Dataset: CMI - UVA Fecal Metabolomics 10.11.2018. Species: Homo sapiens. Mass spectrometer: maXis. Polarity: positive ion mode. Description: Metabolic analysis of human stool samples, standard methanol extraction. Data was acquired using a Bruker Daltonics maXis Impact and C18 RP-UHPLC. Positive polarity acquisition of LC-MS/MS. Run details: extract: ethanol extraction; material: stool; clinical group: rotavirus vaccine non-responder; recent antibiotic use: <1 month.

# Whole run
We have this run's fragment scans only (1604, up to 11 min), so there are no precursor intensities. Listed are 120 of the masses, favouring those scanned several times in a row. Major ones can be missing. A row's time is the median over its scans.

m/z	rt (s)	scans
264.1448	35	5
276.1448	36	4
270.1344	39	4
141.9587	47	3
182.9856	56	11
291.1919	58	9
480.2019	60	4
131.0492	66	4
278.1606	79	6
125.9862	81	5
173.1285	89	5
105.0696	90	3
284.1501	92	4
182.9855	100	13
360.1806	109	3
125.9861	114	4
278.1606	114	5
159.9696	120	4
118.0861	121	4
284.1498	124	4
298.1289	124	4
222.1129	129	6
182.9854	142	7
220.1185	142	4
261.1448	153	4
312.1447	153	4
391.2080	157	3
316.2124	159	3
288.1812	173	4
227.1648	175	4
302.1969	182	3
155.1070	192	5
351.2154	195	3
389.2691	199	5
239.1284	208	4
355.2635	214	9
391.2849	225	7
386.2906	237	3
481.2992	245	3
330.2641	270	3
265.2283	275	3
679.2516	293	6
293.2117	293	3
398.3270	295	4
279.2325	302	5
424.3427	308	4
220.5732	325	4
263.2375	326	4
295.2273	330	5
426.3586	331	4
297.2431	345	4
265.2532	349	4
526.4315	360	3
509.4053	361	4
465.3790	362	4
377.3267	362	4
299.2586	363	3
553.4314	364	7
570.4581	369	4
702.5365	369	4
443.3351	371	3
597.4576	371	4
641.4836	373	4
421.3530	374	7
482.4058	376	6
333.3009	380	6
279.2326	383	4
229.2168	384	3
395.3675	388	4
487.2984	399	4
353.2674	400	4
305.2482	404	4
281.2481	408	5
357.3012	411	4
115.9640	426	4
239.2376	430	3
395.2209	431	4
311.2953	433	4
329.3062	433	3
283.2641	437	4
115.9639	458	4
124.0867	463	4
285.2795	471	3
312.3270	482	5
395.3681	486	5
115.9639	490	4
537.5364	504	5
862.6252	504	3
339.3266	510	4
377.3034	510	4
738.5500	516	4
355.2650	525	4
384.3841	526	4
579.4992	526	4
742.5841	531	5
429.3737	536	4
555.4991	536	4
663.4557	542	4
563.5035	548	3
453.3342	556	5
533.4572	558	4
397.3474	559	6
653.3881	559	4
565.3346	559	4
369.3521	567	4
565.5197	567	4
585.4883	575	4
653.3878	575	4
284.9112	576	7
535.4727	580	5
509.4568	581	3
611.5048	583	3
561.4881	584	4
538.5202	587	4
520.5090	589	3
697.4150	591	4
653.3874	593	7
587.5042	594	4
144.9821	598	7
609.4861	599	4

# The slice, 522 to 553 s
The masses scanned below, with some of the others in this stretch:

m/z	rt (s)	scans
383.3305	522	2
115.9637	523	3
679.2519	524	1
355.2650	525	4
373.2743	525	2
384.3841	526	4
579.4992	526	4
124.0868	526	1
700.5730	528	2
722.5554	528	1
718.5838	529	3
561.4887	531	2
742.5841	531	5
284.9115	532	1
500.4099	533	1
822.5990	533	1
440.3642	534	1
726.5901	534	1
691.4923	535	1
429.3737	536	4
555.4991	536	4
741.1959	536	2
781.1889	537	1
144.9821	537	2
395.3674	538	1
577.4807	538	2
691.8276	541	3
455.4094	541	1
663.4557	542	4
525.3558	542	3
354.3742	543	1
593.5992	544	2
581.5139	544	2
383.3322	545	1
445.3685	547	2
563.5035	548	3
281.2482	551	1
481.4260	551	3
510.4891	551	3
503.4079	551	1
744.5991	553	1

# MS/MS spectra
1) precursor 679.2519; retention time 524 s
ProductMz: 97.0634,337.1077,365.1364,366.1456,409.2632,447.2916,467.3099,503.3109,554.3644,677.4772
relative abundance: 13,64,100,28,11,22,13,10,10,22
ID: No annotation.

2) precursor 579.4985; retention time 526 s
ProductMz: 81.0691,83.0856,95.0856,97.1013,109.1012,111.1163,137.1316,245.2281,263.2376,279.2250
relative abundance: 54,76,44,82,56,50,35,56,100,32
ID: Ion formula probably C36H67O5+.
Peak formulas, by exact mass:
- 263.2376 = C18H31O+
- 137.1316 = C10H17+
- 111.1163 = C8H15+
- 109.1012 = C8H13+
- 97.1013 = C7H13+
- 95.0856 = C7H11+
- 83.0856 = C6H11+
- 81.0691 = C6H9+
Structure candidates for C36H66O5 [M+H]+, most likely first:
- CCCCCCC(O)CC=CCCCCCCCC(=O)OC(CC=CCCCCCCCC(=O)O)CCCCCC 0.16
- CCCCCCC(O)CC=CCCCCCCCC(=O)OC(=O)CCCCCCCC=CCC(O)CCCCCC 0.07
- CCCCCCC(CC=CCCCCCCCC(=O)O)OC(CC=CCCCCCCCC(=O)O)CCCCCC 0.05
- 10-[(Z)-10-hydroxyoctadec-12-enoyl]oxyoctadec-12-enoic acid, CCCCCC=CCC(O)CCCCCCCCC(=O)OC(CC=CCCCCC)CCCCCCCCC(=O)O 0.03
- none of these 0.69

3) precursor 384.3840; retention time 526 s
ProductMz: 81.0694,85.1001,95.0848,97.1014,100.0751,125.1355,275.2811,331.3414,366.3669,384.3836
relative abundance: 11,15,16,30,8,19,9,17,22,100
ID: Ion formula probably C24H50NO2+.

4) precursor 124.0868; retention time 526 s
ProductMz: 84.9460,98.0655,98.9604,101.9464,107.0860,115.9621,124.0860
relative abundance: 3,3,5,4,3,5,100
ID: Ion formula probably C6H10N3+. A better scan would help confirm this.

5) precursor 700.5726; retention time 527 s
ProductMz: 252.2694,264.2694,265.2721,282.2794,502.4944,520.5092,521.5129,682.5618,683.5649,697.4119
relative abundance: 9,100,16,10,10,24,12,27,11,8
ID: hexosylceramide; HexCer 18:1;O2/16:0; C40H77NO8; [M+H]+. Double-bond positions are not determined.
Peak formulas, by exact mass:
- 682.5618 = C40H76NO7+ loss of H2O
- 520.5092 = C34H66NO2+ loss of C6H12O6
- 282.2794 = C18H36NO+
- 264.2694 = C18H34N+
- 252.2694 = C17H34N+

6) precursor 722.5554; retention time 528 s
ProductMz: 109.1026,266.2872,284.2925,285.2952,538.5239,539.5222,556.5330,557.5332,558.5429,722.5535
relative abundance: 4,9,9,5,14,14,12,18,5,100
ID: Elutes with scan 5, and together they fit one molecule, C40H77NO8, as [M+H]+ there and [M+Na]+ here. That would make the ion C40H77NNaO8+.

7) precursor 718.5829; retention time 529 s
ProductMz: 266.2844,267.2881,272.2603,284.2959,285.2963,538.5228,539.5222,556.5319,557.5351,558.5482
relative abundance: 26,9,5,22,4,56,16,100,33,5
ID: Probably HexCer 34:0;O3, C40H79NO9, as [M+H]+. A better scan would help confirm this.
Peak formulas, by exact mass:
- 556.5319 = C34H70NO4+ loss of C6H10O5
- 284.2959 = C18H38NO+
- 266.2844 = C18H36N+

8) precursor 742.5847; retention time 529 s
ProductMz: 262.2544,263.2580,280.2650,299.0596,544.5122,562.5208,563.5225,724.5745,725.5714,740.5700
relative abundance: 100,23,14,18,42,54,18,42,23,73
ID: Composition C42H80NO9+; not identified further. A better scan would help confirm this.

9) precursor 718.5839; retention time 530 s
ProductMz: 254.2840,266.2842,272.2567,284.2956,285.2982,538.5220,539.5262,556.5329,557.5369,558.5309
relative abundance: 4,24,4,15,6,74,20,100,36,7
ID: Composition C40H80NO9+; not identified further.

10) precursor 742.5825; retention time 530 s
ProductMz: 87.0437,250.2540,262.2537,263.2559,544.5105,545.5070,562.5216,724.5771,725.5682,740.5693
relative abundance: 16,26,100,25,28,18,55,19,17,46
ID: Likely formula C42H79NO9 ([M+H]+, ion C42H80NO9+).

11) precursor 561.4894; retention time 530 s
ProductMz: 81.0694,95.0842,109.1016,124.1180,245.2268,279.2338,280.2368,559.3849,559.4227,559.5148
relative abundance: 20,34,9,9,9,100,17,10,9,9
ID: Composition C36H65O4+; not identified further. A better scan would help confirm this.

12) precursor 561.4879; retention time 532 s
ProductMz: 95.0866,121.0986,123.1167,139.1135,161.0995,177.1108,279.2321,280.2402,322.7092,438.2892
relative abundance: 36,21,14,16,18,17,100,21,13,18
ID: Composition C36H65O4+; not identified further. A better scan would help confirm this.

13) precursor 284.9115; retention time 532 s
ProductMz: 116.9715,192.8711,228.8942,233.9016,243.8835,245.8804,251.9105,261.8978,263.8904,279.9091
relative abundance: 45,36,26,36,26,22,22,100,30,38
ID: Likely inorganic or metal-containing ion.

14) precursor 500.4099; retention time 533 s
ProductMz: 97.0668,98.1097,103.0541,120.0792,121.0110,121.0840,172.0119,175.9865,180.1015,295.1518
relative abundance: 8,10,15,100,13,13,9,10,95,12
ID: Ion formula probably C32H54NO3+.

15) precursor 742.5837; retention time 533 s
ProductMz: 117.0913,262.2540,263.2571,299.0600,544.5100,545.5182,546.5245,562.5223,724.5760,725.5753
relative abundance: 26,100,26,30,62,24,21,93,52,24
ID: Likely formula C42H79NO9 ([M+H]+, ion C42H80NO9+).

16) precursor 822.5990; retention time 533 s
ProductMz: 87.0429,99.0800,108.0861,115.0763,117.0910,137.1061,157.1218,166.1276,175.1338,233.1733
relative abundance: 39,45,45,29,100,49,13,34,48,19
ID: By mass alone: 117.0910 C6H13O2+, 99.0800 C6H11O+.

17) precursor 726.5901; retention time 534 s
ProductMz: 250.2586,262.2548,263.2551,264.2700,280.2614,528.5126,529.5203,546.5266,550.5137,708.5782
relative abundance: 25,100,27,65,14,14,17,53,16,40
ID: hexosylceramide; HexCer 18:1;O2/18:1; C42H79NO8; [M+H]+.
Peak formulas, by exact mass:
- 708.5782 = C42H78NO7+ loss of H2O
- 529.5203 = C33H69O4+ loss of C9H11NO4
- 528.5126 = C36H66NO+ loss of C6H14O7

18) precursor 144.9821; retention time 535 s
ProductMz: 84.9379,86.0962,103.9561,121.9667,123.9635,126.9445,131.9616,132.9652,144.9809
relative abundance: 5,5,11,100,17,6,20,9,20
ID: Likely inorganic or metal-containing ion.

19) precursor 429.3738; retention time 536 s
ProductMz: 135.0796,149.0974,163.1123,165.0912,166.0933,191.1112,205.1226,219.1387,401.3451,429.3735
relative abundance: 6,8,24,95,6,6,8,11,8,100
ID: Composition C29H49O2+; not identified further. A better scan would help confirm this.
Peak formulas, by exact mass:
- 429.3735 = C29H49O2+ precursor
- 219.1387 = C14H19O2+
- 205.1226 = C13H17O2+
- 165.0912 = C10H13O2+
- 163.1123 = C11H15O+
- 135.0796 = C9H11O+

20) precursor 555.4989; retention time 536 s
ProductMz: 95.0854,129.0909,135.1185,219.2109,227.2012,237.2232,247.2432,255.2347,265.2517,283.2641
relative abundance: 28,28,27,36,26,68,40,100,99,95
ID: Ion formula probably C34H67O5+.

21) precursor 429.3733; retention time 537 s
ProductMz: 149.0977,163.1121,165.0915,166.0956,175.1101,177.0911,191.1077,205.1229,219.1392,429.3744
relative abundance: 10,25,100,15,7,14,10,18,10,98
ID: Composition C29H49O2+; not identified further.
Peak formulas, by exact mass:
- 429.3744 = C29H49O2+ precursor
- 205.1229 = C13H17O2+
- 177.0911 = C11H13O2+
- 165.0915 = C10H13O2+
- 163.1121 = C11H15O+
Structure candidates for C29H48O2 [M+H]+, most likely first:
- Cc1c(C)c2c(c(C)c1O)CCC(C)(C=CCC(C)CCCC(C)CCCC(C)C)O2 0.26
- none of these 0.74

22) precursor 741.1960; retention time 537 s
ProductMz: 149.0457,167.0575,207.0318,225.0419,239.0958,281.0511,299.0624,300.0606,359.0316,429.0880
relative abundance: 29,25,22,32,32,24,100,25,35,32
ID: By mass alone: 149.0457 C6H5N4O+.

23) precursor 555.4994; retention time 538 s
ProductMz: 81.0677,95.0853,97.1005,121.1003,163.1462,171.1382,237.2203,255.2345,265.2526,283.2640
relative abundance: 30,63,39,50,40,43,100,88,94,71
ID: Ion formula probably C34H67O5+. A better scan would help confirm this.

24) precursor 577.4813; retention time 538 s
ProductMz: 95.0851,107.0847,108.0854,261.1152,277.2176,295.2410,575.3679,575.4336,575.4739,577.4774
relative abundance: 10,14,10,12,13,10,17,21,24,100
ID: Ion formula probably C34H66NaO5+. This ion alone may not settle the call.

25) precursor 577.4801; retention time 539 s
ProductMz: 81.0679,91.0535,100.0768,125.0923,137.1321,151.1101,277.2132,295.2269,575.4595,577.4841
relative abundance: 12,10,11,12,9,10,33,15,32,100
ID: By mass alone: 137.1321 C10H17+.

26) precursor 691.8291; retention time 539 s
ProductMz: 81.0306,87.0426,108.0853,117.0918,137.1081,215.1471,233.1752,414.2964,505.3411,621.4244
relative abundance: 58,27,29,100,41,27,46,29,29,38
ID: Unknown.

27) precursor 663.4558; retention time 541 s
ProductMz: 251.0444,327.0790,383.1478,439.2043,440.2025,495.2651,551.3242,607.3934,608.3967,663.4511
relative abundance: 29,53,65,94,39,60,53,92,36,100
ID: Likely formula C42H63O4P ([M+H]+, ion C42H64O4P+).

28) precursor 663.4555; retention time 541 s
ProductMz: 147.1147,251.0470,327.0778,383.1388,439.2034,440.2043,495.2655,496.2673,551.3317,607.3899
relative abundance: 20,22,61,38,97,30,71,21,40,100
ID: [M+H]+ of C42H63O4P, probably Tris(2,4-di-tert-butylphenyl)phosphate, CC(C)(C)c1ccc(OP(=O)(Oc2ccc(C(C)(C)C)cc2C(C)(C)C)Oc2ccc(C(C)(C)C)cc2C(C)(C)C)c(C(C)(C)C)c1.
Peak formulas, by exact mass:
- 607.3899 = C38H56O4P+ loss of C4H8
- 495.2655 = C30H40O4P+ loss of C12H24
- 439.2034 = C26H32O4P+
- 327.0778 = C18H16O4P+
- 251.0470 = C12H12O4P+
Structure candidates for C42H63O4P [M+H]+, most likely first:
- Tris(2,4-di-tert-butylphenyl)phosphate, CC(C)(C)c1ccc(OP(=O)(Oc2ccc(C(C)(C)C)cc2C(C)(C)C)Oc2ccc(C(C)(C)C)cc2C(C)(C)C)c(C(C)(C)C)c1 0.71
- none of these 0.29

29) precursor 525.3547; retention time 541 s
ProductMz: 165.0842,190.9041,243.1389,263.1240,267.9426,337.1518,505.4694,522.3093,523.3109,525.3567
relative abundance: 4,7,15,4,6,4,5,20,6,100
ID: No confident match or formula.

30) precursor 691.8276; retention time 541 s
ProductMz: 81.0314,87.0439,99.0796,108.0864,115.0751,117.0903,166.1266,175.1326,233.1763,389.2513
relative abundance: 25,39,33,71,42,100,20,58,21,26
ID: By mass alone: 115.0751 C6H11O2+, 87.0439 C4H7O2+.

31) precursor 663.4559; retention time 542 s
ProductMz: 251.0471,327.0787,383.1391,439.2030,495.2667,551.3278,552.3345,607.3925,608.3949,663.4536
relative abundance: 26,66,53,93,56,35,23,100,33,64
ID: [M+H]+ of C42H63O4P, probably Tris(2,4-di-tert-butylphenyl)phosphate, CC(C)(C)c1ccc(OP(=O)(Oc2ccc(C(C)(C)C)cc2C(C)(C)C)Oc2ccc(C(C)(C)C)cc2C(C)(C)C)c(C(C)(C)C)c1. Class: Organic phosphoric acids and derivatives.
Peak formulas, by exact mass:
- 607.3925 = C38H56O4P+ loss of C4H8
- 551.3278 = C34H48O4P+ loss of C8H16
- 495.2667 = C30H40O4P+ loss of C12H24
- 439.2030 = C26H32O4P+
- 327.0787 = C18H16O4P+
- 251.0471 = C12H12O4P+
Structure candidates for C42H63O4P [M+H]+, most likely first:
- Tris(2,4-di-tert-butylphenyl)phosphate, CC(C)(C)c1ccc(OP(=O)(Oc2ccc(C(C)(C)C)cc2C(C)(C)C)Oc2ccc(C(C)(C)C)cc2C(C)(C)C)c(C(C)(C)C)c1 0.81
- none of these 0.19

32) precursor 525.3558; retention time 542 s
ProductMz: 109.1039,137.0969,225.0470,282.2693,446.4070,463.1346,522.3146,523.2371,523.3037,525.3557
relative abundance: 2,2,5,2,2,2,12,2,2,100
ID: No annotation.

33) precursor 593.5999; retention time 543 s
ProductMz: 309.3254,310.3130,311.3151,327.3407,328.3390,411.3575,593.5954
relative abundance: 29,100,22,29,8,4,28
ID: Ion formula probably C38H77N2O2+. A better scan would help confirm this.

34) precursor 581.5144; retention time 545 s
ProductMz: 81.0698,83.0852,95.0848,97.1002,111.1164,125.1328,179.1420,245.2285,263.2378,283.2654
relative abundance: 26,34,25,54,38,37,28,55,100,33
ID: Ion formula probably C36H69O5+.
Peak formulas, by exact mass:
- 263.2378 = C18H31O+
- 125.1328 = C9H17+
- 111.1164 = C8H15+
- 97.1002 = C7H13+
- 95.0848 = C7H11+
- 83.0852 = C6H11+
- 81.0698 = C6H9+

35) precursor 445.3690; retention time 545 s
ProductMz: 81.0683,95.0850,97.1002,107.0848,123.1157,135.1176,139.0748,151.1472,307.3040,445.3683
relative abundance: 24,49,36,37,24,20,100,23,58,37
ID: Ion formula probably C29H49O3+.

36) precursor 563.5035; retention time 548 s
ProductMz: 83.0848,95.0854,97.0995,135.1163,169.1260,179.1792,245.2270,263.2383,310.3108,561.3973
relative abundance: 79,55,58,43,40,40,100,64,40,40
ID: Ion formula probably C36H67O4+.

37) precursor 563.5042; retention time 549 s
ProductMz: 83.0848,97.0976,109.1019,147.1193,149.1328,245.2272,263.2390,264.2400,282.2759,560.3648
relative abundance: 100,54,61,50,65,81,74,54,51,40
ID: Ion formula probably C36H67O4+. Much of the strong signal is not assigned to this ion.

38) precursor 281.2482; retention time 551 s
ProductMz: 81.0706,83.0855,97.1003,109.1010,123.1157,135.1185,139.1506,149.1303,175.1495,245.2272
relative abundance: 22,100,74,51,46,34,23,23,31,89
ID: Composition C18H33O2+; not identified further.

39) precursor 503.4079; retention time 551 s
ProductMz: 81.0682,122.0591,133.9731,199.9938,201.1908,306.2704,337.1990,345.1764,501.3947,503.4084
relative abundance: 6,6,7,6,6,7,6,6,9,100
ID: Composition C30H56NaO4+; not identified further. This ion alone may not settle the call.

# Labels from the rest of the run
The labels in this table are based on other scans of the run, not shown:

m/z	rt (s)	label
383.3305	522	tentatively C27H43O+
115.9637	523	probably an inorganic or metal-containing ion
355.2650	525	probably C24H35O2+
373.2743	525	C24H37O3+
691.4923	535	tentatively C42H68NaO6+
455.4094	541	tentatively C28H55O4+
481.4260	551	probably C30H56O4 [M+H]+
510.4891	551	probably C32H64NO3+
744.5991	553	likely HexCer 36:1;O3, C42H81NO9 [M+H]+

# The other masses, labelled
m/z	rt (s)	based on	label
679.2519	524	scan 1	unknown
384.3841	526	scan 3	tentatively C24H50NO2+
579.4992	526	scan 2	tentatively C36H67O5+
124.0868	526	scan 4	tentatively C6H10N3+
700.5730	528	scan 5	HexCer 18:1;O2/16:0, C40H77NO8 [M+H]+
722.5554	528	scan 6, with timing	probably [M+Na]+ of the molecule that gives 700.5730 (HexCer 18:1;O2/16:0)
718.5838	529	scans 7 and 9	likely HexCer 34:0;O3, C40H79NO9 [M+H]+
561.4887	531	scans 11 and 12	probably C36H65O4+
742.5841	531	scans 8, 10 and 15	probably C42H79NO9 [M+H]+
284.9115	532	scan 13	probably an inorganic or metal-containing ion
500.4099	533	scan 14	tentatively C32H54NO3+
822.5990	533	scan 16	unknown
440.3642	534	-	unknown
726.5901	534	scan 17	HexCer 18:1;O2/18:1, C42H79NO8 [M+H]+
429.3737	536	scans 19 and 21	probably C29H49O2+
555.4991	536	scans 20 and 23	tentatively C34H67O5+
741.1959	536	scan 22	unknown
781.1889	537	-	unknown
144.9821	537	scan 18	probably an inorganic or metal-containing ion
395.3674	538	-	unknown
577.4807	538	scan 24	tentatively C34H66NaO5+
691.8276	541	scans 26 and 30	unknown
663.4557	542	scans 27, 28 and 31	likely Tris(2,4-di-tert-butylphenyl)phosphate, C42H63O4P [M+H]+, usually a lab contaminant
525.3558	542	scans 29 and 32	unknown
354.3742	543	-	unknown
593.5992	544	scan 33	tentatively C38H77N2O2+
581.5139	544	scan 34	tentatively C36H69O5+
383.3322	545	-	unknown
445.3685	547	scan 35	tentatively C29H49O3+
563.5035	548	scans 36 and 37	tentatively C36H67O4+
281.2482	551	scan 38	probably C18H33O2+
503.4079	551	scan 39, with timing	probably [M+Na]+ of the molecule that gives 481.4260 (C30H56O4)

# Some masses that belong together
- At 528 s, 2 masses probably come from one molecule, HexCer 18:1;O2/16:0 (C40H77NO8): 700.5730 [M+H]+ and 722.5554 [M+Na]+.
- At 551 s, 2 masses probably come from one molecule, C30H56O4: 481.4260 [M+H]+ and 503.4079 [M+Na]+.